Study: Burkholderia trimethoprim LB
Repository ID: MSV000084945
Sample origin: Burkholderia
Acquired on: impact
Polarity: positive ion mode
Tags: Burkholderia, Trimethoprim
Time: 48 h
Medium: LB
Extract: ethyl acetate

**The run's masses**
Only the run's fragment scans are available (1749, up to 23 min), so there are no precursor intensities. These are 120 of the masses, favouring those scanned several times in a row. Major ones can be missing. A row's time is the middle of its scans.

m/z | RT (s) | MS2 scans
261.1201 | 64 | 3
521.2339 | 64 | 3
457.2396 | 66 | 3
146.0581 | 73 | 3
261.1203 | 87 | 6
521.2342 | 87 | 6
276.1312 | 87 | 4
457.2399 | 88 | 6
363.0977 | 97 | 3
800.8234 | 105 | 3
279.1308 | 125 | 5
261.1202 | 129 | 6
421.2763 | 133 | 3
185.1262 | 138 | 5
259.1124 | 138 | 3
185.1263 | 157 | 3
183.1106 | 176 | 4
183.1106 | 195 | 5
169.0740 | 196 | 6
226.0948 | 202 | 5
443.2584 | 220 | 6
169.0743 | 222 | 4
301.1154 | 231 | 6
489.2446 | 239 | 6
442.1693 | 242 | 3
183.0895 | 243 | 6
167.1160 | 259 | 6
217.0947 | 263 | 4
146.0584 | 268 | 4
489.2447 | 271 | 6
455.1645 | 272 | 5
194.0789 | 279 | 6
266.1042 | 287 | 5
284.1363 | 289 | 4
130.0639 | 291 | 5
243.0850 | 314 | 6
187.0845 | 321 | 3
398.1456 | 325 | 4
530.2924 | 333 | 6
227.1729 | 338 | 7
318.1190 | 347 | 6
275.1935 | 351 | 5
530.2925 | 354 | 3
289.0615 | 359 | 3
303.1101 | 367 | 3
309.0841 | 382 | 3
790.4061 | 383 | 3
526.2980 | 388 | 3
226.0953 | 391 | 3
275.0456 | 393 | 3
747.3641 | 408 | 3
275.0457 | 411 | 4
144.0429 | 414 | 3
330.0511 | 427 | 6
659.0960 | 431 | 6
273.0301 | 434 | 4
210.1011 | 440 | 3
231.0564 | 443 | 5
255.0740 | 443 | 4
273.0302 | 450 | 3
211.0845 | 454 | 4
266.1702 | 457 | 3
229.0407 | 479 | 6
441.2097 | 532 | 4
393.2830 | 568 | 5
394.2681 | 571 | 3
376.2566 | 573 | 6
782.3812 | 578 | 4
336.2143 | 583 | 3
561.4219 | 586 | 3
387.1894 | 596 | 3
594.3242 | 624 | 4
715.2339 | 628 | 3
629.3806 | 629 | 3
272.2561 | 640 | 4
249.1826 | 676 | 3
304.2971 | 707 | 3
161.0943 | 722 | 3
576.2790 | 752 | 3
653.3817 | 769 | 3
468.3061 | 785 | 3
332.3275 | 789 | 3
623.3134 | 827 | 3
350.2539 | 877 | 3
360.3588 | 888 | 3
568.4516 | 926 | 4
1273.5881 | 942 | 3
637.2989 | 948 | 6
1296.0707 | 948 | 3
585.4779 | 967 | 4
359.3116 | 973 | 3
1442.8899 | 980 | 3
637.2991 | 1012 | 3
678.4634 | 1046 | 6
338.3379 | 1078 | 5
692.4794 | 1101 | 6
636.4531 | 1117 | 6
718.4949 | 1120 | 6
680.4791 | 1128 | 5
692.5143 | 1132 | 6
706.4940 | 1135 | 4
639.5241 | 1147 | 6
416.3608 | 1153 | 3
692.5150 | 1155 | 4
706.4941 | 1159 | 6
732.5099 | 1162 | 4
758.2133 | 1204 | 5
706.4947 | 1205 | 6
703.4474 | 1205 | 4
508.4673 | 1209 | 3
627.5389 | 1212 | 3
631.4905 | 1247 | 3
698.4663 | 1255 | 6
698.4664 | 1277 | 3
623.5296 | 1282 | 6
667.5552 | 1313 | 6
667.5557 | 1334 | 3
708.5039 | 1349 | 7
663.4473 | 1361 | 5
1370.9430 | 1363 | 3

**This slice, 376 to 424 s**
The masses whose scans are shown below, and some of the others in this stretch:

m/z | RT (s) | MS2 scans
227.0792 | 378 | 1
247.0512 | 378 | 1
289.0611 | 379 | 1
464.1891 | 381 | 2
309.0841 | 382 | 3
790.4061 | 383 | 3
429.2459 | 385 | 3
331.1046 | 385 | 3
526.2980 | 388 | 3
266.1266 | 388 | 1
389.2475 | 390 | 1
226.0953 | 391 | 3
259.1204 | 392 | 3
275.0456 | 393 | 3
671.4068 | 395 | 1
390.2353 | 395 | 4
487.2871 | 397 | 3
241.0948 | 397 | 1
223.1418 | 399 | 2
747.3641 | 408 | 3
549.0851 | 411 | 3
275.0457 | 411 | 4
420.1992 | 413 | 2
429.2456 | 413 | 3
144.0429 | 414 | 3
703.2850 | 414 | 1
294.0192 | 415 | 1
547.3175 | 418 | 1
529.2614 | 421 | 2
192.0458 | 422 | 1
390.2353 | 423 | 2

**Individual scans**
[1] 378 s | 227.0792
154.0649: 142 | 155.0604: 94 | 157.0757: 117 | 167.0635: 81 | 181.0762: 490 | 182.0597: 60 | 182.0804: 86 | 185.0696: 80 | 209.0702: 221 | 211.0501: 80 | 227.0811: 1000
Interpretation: Likely formula C13H10N2O2 ([M+H]+, ion C13H11N2O2+).
Annotated peaks: 154.0649: C11H8N+ (loss of C2H3NO2); 155.0604: C10H7N2+ (loss of C3H4O2); 157.0757: C10H9N2+ (loss of C3H2O2); 181.0762: C12H9N2+ (loss of CH2O2); 182.0597: C12H8NO+ (loss of CH3NO); 209.0702: C13H9N2O+ (loss of H2O); 211.0501: C12H7N2O2+ (loss of CH4); 227.0811: C13H11N2O2+ precursor
Structure candidates for C13H10N2O2 [M+H]+, most likely first: 0.46 Sphecoline G, CC(=O)c1nc(O)cc2c1[nH]c1ccccc12; 0.07 4-methyl-1,10-dihydro-1,10-phenanthroline-2,9-dione, Cc1cc(=O)[nH]c2c1ccc1ccc(=O)[nH]c12; 0.03 C=C(O)c1c[nH]c2c(=O)[nH]c3ccccc3c12; 0.03 CC(=O)c1cc(=O)[nH]c2[nH]c3ccccc3c12 (in silico); 0.41 something else

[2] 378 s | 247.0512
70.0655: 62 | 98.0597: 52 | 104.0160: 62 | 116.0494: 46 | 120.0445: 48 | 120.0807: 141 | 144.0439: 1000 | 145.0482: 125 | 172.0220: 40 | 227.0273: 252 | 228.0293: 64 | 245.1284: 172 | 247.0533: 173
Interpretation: Likely formula C12H10N2O2S ([M+H]+, ion C12H11N2O2S+).
Annotated peaks: 104.0160: C3H6NOS+ (loss of C9H5NO); 116.0494: C8H6N+ (loss of C4H5NO2S); 120.0445: C7H6NO+ (loss of C5H5NOS); 144.0439: C9H6NO+ (loss of C3H5NOS); 172.0220: C10H6NS+ (loss of C2H5NO2); 247.0533: C12H11N2O2S+ precursor

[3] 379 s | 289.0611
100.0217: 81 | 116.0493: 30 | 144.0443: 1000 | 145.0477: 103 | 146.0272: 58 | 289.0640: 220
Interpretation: Likely formula C14H12N2O3S ([M+H]+, ion C14H13N2O3S+).
Annotated peaks: 100.0217: C4H6NS+ (loss of C10H7NO3); 144.0443: C9H6NO+ (loss of C5H7NO2S); 146.0272: C5H8NO2S+ (loss of C9H5NO); 289.0640: C14H13N2O3S+ precursor

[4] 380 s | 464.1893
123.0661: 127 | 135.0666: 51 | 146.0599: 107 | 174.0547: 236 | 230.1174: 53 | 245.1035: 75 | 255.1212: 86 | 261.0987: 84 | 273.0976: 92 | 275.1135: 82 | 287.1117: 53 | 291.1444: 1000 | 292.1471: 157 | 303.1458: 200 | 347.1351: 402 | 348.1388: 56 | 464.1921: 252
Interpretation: Tentative composition C24H26N5O5+.
Annotated peaks: 123.0661: C5H7N4+; 135.0666: C6H7N4+; 146.0599: C9H8NO+; 174.0547: C10H8NO2+; 230.1174: C14H16NO2+; 245.1035: C12H13N4O2+; 261.0987: C12H13N4O3+; 273.0976: C13H13N4O3+ (loss of C11H13NO2); 275.1135: C13H15N4O3+ (loss of C11H11NO2); 291.1444: C14H19N4O3+ (loss of C10H7NO2); 303.1458: C15H19N4O3+ (loss of C9H7NO2); 347.1351: C16H19N4O5+ (loss of C8H7N); 464.1921: C24H26N5O5+ precursor

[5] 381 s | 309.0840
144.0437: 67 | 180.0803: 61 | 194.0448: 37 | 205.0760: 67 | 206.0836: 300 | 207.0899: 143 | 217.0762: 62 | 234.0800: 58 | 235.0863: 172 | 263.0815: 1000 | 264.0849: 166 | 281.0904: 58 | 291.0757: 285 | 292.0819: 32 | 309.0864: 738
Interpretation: Likely Flazin, O=C(O)c1cc2c([nH]c3ccccc32)c(-c2ccc(CO)o2)n1 (C17H12N2O4, [M+H]+).
Annotated peaks: 144.0437: C9H6NO+ (loss of C8H7NO3); 180.0803: C13H10N+ (loss of C4H3NO4); 205.0760: C14H9N2+ (loss of C3H4O4); 206.0836: C14H10N2+•; 217.0762: C15H9N2+ (loss of C2H4O4); 235.0863: C15H11N2O+ (loss of C2H2O3); 263.0815: C16H11N2O2+ (loss of CH2O2); 281.0904: C16H13N2O3+ (loss of CO); 291.0757: C17H11N2O3+ (loss of H2O); 309.0864: C17H13N2O4+ precursor
Structure candidates for C17H12N2O4 [M+H]+, most likely first: 0.80 Flazin, O=C(O)c1cc2c([nH]c3ccccc32)c(-c2ccc(CO)o2)n1; 0.20 something else

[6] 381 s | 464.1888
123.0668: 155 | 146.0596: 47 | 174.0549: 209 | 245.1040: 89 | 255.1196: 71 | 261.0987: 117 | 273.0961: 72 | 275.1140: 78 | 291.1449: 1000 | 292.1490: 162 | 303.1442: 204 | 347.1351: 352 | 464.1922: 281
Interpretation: Tentative composition C24H26N5O5+.
Annotated peaks: 123.0668: C5H7N4+; 146.0596: C9H8NO+; 174.0549: C10H8NO2+; 245.1040: C12H13N4O2+; 261.0987: C12H13N4O3+; 275.1140: C13H15N4O3+ (loss of C11H11NO2); 291.1449: C14H19N4O3+ (loss of C10H7NO2); 303.1442: C15H19N4O3+ (loss of C9H7NO2); 347.1351: C16H19N4O5+ (loss of C8H7N); 464.1922: C24H26N5O5+ precursor

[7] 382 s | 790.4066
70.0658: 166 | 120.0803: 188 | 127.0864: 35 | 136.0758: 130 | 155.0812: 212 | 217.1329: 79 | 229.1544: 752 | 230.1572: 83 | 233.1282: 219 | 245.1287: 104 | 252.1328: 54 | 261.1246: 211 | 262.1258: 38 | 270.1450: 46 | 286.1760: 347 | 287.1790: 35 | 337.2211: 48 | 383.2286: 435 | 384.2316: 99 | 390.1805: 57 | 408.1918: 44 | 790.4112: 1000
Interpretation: Likely CCC(C)C(NC(=O)C1CCCN1C(=O)CNC(=O)C1CCCN1C(=O)C(Cc1ccccc1)NC(=O)C1CCCN1C(=O)C(N)Cc1ccc(O)cc1)C(=O)O or a close isomer (C41H55N7O9, [M+H]+).
Annotated peaks: 70.0658: C4H8N+; 120.0803: C8H10N+; 127.0864: C6H11N2O+; 136.0758: C8H10NO+; 155.0812: C7H11N2O2+; 217.1329: C13H17N2O+; 229.1544: C11H21N2O3+; 233.1282: C13H17N2O2+; 245.1287: C14H17N2O2+; 261.1246: C14H17N2O3+; 337.2211: C16H33O7+; 390.1805: C23H24N3O3+; 790.4112: C41H56N7O9+ precursor

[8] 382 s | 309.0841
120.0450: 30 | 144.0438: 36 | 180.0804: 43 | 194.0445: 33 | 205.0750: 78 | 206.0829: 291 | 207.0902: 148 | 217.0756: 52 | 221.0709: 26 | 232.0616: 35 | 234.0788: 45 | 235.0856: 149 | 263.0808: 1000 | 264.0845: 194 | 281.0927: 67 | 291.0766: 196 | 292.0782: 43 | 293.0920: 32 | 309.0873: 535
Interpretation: Likely Flazin, O=C(O)c1cc2c([nH]c3ccccc32)c(-c2ccc(CO)o2)n1 (C17H12N2O4, [M+H]+).
Annotated peaks: 180.0804: C13H10N+ (loss of C4H3NO4); 205.0750: C14H9N2+ (loss of C3H4O4); 206.0829: C14H10N2+•; 217.0756: C15H9N2+ (loss of C2H4O4); 235.0856: C15H11N2O+ (loss of C2H2O3); 263.0808: C16H11N2O2+ (loss of CH2O2); 281.0927: C16H13N2O3+ (loss of CO); 291.0766: C17H11N2O3+ (loss of H2O); 309.0873: C17H13N2O4+ precursor
Structure candidates for C17H12N2O4 [M+H]+, most likely first: 0.80 Flazin, O=C(O)c1cc2c([nH]c3ccccc32)c(-c2ccc(CO)o2)n1; 0.20 something else

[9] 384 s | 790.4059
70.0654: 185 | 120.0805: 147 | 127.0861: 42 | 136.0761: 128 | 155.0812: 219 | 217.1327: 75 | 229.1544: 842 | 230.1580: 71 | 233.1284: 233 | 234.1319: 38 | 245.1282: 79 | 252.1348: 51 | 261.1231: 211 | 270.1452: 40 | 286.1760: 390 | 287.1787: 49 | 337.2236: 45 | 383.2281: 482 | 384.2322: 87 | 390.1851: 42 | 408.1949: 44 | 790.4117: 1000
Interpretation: Likely CCC(C)C(NC(=O)C1CCCN1C(=O)CNC(=O)C1CCCN1C(=O)C(Cc1ccccc1)NC(=O)C1CCCN1C(=O)C(N)Cc1ccc(O)cc1)C(=O)O or a close isomer (C41H55N7O9, [M+H]+).
Annotated peaks: 70.0654: C4H8N+; 120.0805: C8H10N+; 127.0861: C6H11N2O+; 136.0761: C8H10NO+; 155.0812: C7H11N2O2+; 217.1327: C13H17N2O+; 229.1544: C11H21N2O3+; 233.1284: C13H17N2O2+; 245.1282: C14H17N2O2+; 252.1348: C12H18N3O3+; 261.1231: C14H17N2O3+; 790.4117: C41H56N7O9+ precursor

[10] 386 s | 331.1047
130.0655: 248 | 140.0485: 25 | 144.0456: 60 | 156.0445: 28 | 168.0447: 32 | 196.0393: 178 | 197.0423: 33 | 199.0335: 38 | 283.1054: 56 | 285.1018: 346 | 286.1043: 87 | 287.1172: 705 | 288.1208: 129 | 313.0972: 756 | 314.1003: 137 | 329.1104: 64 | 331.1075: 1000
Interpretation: Likely formula C20H14N2O3 ([M+H]+, ion C20H15N2O3+).
Annotated peaks: 130.0655: C9H8N+; 168.0447: C11H6NO+ (loss of C9H9NO2); 285.1018: C19H13N2O+ (loss of CH2O2); 287.1172: C19H15N2O+ (loss of CO2); 313.0972: C20H13N2O2+ (loss of H2O); 331.1075: C20H15N2O3+ precursor

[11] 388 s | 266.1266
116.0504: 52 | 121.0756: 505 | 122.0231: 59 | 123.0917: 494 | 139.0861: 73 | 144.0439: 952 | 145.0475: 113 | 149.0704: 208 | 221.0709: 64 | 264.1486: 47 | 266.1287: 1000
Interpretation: Likely formula C16H15N3O ([M+H]+, ion C16H16N3O+).
Annotated peaks: 121.0756: C7H9N2+ (loss of C9H7NO); 123.0917: C7H11N2+ (loss of C9H5NO); 139.0861: C7H11N2O+ (loss of C9H5N); 144.0439: C9H6NO+ (loss of C7H10N2); 149.0704: C8H9N2O+ (loss of C8H7N); 221.0709: C14H9N2O+ (loss of C2H7N); 266.1287: C16H16N3O+ precursor
Structure candidates for C16H15N3O [M+H]+, most likely first: 0.07 CN(C)c1ccc(C(=O)c2c[nH]c3ccccc23)cn1 (in silico); 0.05 N-(4-aminophenyl)-N-methyl-1H-indole-3-carboxamide, CN(C(=O)c1c[nH]c2ccccc12)c1ccc(N)cc1; 0.88 something else

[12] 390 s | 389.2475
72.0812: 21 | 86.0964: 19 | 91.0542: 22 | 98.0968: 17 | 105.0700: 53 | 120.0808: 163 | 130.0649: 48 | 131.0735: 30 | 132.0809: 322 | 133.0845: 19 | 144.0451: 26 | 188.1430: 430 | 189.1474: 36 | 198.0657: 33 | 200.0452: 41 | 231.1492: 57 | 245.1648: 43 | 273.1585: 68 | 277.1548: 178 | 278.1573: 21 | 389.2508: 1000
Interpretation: Small ions: 132.0809 C9H10N+, 130.0649 C9H8N+, 120.0808 C8H10N+, 105.0700 C8H9+, 91.0542 C7H7+. No confident formula. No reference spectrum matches.

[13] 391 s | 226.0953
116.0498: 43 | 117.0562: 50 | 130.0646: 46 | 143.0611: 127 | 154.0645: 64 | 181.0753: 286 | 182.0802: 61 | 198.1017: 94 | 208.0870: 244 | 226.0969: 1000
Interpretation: Likely formula C13H11N3O ([M+H]+, ion C13H12N3O+).
Annotated peaks: 116.0498: C8H6N+ (loss of C5H6N2O); 130.0646: C9H8N+ (loss of C4H4N2O); 143.0611: C9H7N2+ (loss of C4H5NO); 154.0645: C11H8N+ (loss of C2H4N2O); 181.0753: C12H9N2+ (loss of CH3NO); 198.1017: C12H12N3+ (loss of CO); 208.0870: C13H10N3+ (loss of H2O); 226.0969: C13H12N3O+ precursor

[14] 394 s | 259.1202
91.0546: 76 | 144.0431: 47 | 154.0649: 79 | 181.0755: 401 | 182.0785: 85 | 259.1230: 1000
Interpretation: Likely formula C18H14N2 ([M+H]+, ion C18H15N2+).
Annotated peaks: 91.0546: C7H7+ (loss of C11H8N2); 154.0649: C11H8N+ (loss of C7H7N); 181.0755: C12H9N2+ (loss of C6H6); 259.1230: C18H15N2+ precursor
Structure candidates for C18H14N2 [M+H]+, most likely first: 0.16 1-benzyl-9H-pyrido[3,4-b]indole, c1ccc(Cc2nccc3c2[nH]c2ccccc23)cc1; 0.07 Marinoquinoline C, c1ccc(Cc2nc3ccccc3c3cc[nH]c23)cc1; 0.77 something else

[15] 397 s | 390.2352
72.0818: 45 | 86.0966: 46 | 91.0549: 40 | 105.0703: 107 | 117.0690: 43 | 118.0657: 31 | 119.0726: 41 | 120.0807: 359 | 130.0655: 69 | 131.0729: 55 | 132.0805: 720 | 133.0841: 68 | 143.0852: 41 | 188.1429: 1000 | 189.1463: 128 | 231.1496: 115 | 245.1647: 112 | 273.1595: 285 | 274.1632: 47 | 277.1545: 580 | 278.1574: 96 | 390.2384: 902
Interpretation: Tentative composition C21H32N3O4+.
Annotated peaks: 86.0966: C5H12N+; 105.0703: C8H9+; 117.0690: C9H9+; 120.0807: C8H10N+; 130.0655: C9H8N+; 132.0805: C9H10N+; 143.0852: C11H11+; 188.1429: C13H18N+; 231.1496: C14H19N2O+ (loss of C7H13NO3); 245.1647: C15H21N2O+ (loss of C6H11NO3); 273.1595: C16H21N2O2+ (loss of C5H11NO2); 277.1545: C15H21N2O3+ (loss of C6H11NO); 390.2384: C21H32N3O4+ precursor

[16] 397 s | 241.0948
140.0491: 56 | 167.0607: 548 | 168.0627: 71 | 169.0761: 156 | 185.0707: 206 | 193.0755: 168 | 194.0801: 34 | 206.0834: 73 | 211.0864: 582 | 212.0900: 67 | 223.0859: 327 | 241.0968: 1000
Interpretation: Likely formula C14H12N2O2 ([M+H]+, ion C14H13N2O2+).
Annotated peaks: 140.0491: C10H6N+ (loss of C4H7NO2); 167.0607: C11H7N2+ (loss of C3H6O2); 169.0761: C11H9N2+ (loss of C3H4O2); 185.0707: C11H9N2O+ (loss of C3H4O); 193.0755: C13H9N2+ (loss of CH4O2); 206.0834: C14H10N2+•; 211.0864: C13H11N2O+ (loss of CH2O); 223.0859: C14H11N2O+ (loss of H2O); 241.0968: C14H13N2O2+ precursor
Structure candidates for C14H12N2O2 [M+H]+, most likely first: 0.19 3-hydroxy-1-(9H-pyrido[3,4-b]indol-1-yl)propan-1-one, O=C(CCO)c1nccc2c1[nH]c1ccccc12 (in silico); 0.81 something else

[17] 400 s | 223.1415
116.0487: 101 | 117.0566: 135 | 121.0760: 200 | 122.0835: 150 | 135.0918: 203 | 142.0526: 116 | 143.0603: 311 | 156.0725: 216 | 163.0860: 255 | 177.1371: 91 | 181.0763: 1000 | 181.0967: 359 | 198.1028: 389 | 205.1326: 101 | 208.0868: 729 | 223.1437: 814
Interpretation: Ion formula C12H19N2O2+; adduct and structure open.

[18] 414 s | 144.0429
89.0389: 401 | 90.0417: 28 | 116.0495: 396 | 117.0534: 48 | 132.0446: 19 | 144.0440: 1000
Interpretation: Ion formula C9H6NO+; adduct and structure open.
Annotated peaks: 89.0389: C7H5+ (loss of C2HNO); 116.0495: C8H6N+ (loss of CO); 144.0440: C9H6NO+ precursor
Structure candidates, most likely first: 0.06 Indole-2-carboxylic acid, O=C(O)c1cc2ccccc2[nH]1 as [M+H-H2O]+; 0.04 O=c1c2[nH]c3ccccc3c12 as [M+H]+ (in silico); 0.90 something else

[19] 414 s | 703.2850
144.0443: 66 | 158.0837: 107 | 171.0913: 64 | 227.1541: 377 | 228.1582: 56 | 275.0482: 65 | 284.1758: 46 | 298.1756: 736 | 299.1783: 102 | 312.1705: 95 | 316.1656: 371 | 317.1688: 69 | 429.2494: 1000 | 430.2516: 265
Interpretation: Small ions: 171.0913 C11H11N2+. Candidate ion formulas, none certain: C25H48N6O15P+ 0.17. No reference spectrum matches.

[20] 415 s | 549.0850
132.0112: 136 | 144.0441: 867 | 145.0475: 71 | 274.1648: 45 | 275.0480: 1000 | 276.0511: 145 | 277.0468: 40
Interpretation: Likely formula C13H10N2O3S ([2M+H]+, ion C26H21N4O6S2+). Another ion of the same compound would help confirm this.
Annotated peaks: 132.0112: C4H6NO2S+; 144.0441: C9H6NO+

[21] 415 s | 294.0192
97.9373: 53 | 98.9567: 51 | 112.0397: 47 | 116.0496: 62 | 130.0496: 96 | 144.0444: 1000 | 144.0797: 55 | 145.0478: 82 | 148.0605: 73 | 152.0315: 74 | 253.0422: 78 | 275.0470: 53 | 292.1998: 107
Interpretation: Small ions: 116.0496 C8H6N+. No confident formula. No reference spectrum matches.

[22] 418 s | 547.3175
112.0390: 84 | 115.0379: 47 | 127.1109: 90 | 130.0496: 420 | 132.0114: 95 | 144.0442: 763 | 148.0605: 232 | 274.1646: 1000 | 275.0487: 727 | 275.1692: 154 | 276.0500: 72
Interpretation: Tentative composition C26H47N2O10+.
Annotated peaks: 112.0390: C5H6NO2+; 115.0379: C5H7O3+; 127.1109: C8H15O+; 130.0496: C5H8NO3+; 144.0442: C9H6NO+; 148.0605: C5H10NO4+; 274.1646: C13H24NO5+

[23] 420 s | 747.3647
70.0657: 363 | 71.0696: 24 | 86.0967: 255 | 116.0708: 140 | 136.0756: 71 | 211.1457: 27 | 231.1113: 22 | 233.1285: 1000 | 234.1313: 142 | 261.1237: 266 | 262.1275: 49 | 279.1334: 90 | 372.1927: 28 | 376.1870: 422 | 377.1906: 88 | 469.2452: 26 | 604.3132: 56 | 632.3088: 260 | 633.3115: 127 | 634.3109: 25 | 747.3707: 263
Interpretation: Likely formula C39H50N6O9 ([M+H]+, ion C39H51N6O9+).
Annotated peaks: 70.0657: C4H8N+; 86.0967: C5H12N+; 116.0708: C5H10NO2+; 136.0756: C8H10NO+; 233.1285: C13H17N2O2+; 261.1237: C14H17N2O3+; 279.1334: C14H19N2O4+; 376.1870: C19H26N3O5+; 632.3088: C34H42N5O7+ (loss of C5H9NO2); 747.3707: C39H51N6O9+ precursor
Structure candidates for C39H50N6O9 [M+H]+, most likely first: 0.16 CC(C)CC(NC(=O)C(Cc1ccccc1)NC(=O)C1CCC(=O)N1)C(=O)N1CCCC1C(=O)NC(Cc1ccc(O)cc1)C(=O)N1CCCC1C(=O)O (in silico); 0.84 something else

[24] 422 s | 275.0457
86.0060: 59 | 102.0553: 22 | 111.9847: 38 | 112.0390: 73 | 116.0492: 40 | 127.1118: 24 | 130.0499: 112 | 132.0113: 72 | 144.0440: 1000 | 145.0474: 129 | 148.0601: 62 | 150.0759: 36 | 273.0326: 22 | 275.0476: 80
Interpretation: Comes out with scan 20, and the two masses fit one molecule, C13H10N2O3S, as [2M+H]+ there and [M+H]+ here. So this ion is probably C13H11N2O3S+.
Annotated peaks: 86.0060: C3H4NS+ (loss of C10H7NO3); 112.0390: C5H6NO2+ (loss of C8H5NOS); 116.0492: C8H6N+ (loss of C5H5NO3S); 132.0113: C4H6NO2S+ (loss of C9H5NO); 144.0440: C9H6NO+ (loss of C4H5NO2S); 275.0476: C13H11N2O3S+ precursor
Structure candidates for C13H10N2O3S [M+H]+, most likely first: 0.49 Indolokine A4, O=C(C1=NC(C(=O)O)CS1)c1c[nH]c2ccccc12; 0.51 something else

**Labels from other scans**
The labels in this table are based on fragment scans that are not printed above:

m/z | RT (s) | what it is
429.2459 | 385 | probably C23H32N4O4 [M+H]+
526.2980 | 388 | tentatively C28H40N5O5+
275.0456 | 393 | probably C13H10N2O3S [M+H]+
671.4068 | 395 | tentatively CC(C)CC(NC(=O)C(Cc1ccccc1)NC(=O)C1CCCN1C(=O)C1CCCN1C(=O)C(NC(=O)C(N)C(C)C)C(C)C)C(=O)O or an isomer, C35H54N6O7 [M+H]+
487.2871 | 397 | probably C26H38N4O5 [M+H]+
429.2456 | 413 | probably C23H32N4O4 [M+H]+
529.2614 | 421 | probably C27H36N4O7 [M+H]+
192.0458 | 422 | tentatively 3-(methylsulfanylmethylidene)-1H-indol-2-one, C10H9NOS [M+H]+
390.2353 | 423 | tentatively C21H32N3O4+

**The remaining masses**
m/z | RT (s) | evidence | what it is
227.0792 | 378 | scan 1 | probably C13H10N2O2 [M+H]+
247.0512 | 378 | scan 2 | probably C12H10N2O2S [M+H]+
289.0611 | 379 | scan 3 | probably C14H12N2O3S [M+H]+
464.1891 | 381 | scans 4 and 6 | tentatively C24H26N5O5+
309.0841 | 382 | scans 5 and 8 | likely Flazin, C17H12N2O4 [M+H]+
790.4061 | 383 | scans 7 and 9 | likely CCC(C)C(NC(=O)C1CCCN1C(=O)CNC(=O)C1CCCN1C(=O)C(Cc1ccccc1)NC(=O)C1CCCN1C(=O)C(N)Cc1ccc(O)cc1)C(=O)O or an isomer, C41H55N7O9 [M+H]+
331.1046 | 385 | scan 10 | probably C20H14N2O3 [M+H]+
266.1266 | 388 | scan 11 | probably C16H15N3O [M+H]+
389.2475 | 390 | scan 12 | unknown
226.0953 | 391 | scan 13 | probably C13H11N3O [M+H]+
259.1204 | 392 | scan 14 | probably C18H14N2 [M+H]+
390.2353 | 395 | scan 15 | tentatively C21H32N3O4+
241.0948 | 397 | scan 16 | probably C14H12N2O2 [M+H]+
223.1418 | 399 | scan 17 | probably C12H19N2O2+
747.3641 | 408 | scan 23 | probably C39H50N6O9 [M+H]+
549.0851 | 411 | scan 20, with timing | probably [2M+H]+ of the molecule that gives 275.0457 (C13H10N2O3S)
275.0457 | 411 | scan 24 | probably C13H10N2O3S [M+H]+
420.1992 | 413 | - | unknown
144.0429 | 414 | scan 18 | C9H6NO+
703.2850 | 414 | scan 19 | unknown
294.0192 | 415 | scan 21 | unknown
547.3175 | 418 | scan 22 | tentatively C26H47N2O10+

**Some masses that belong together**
- At 411 s, 2 masses probably come from one molecule, C13H10N2O3S: 275.0457 [M+H]+ and 549.0851 [2M+H]+.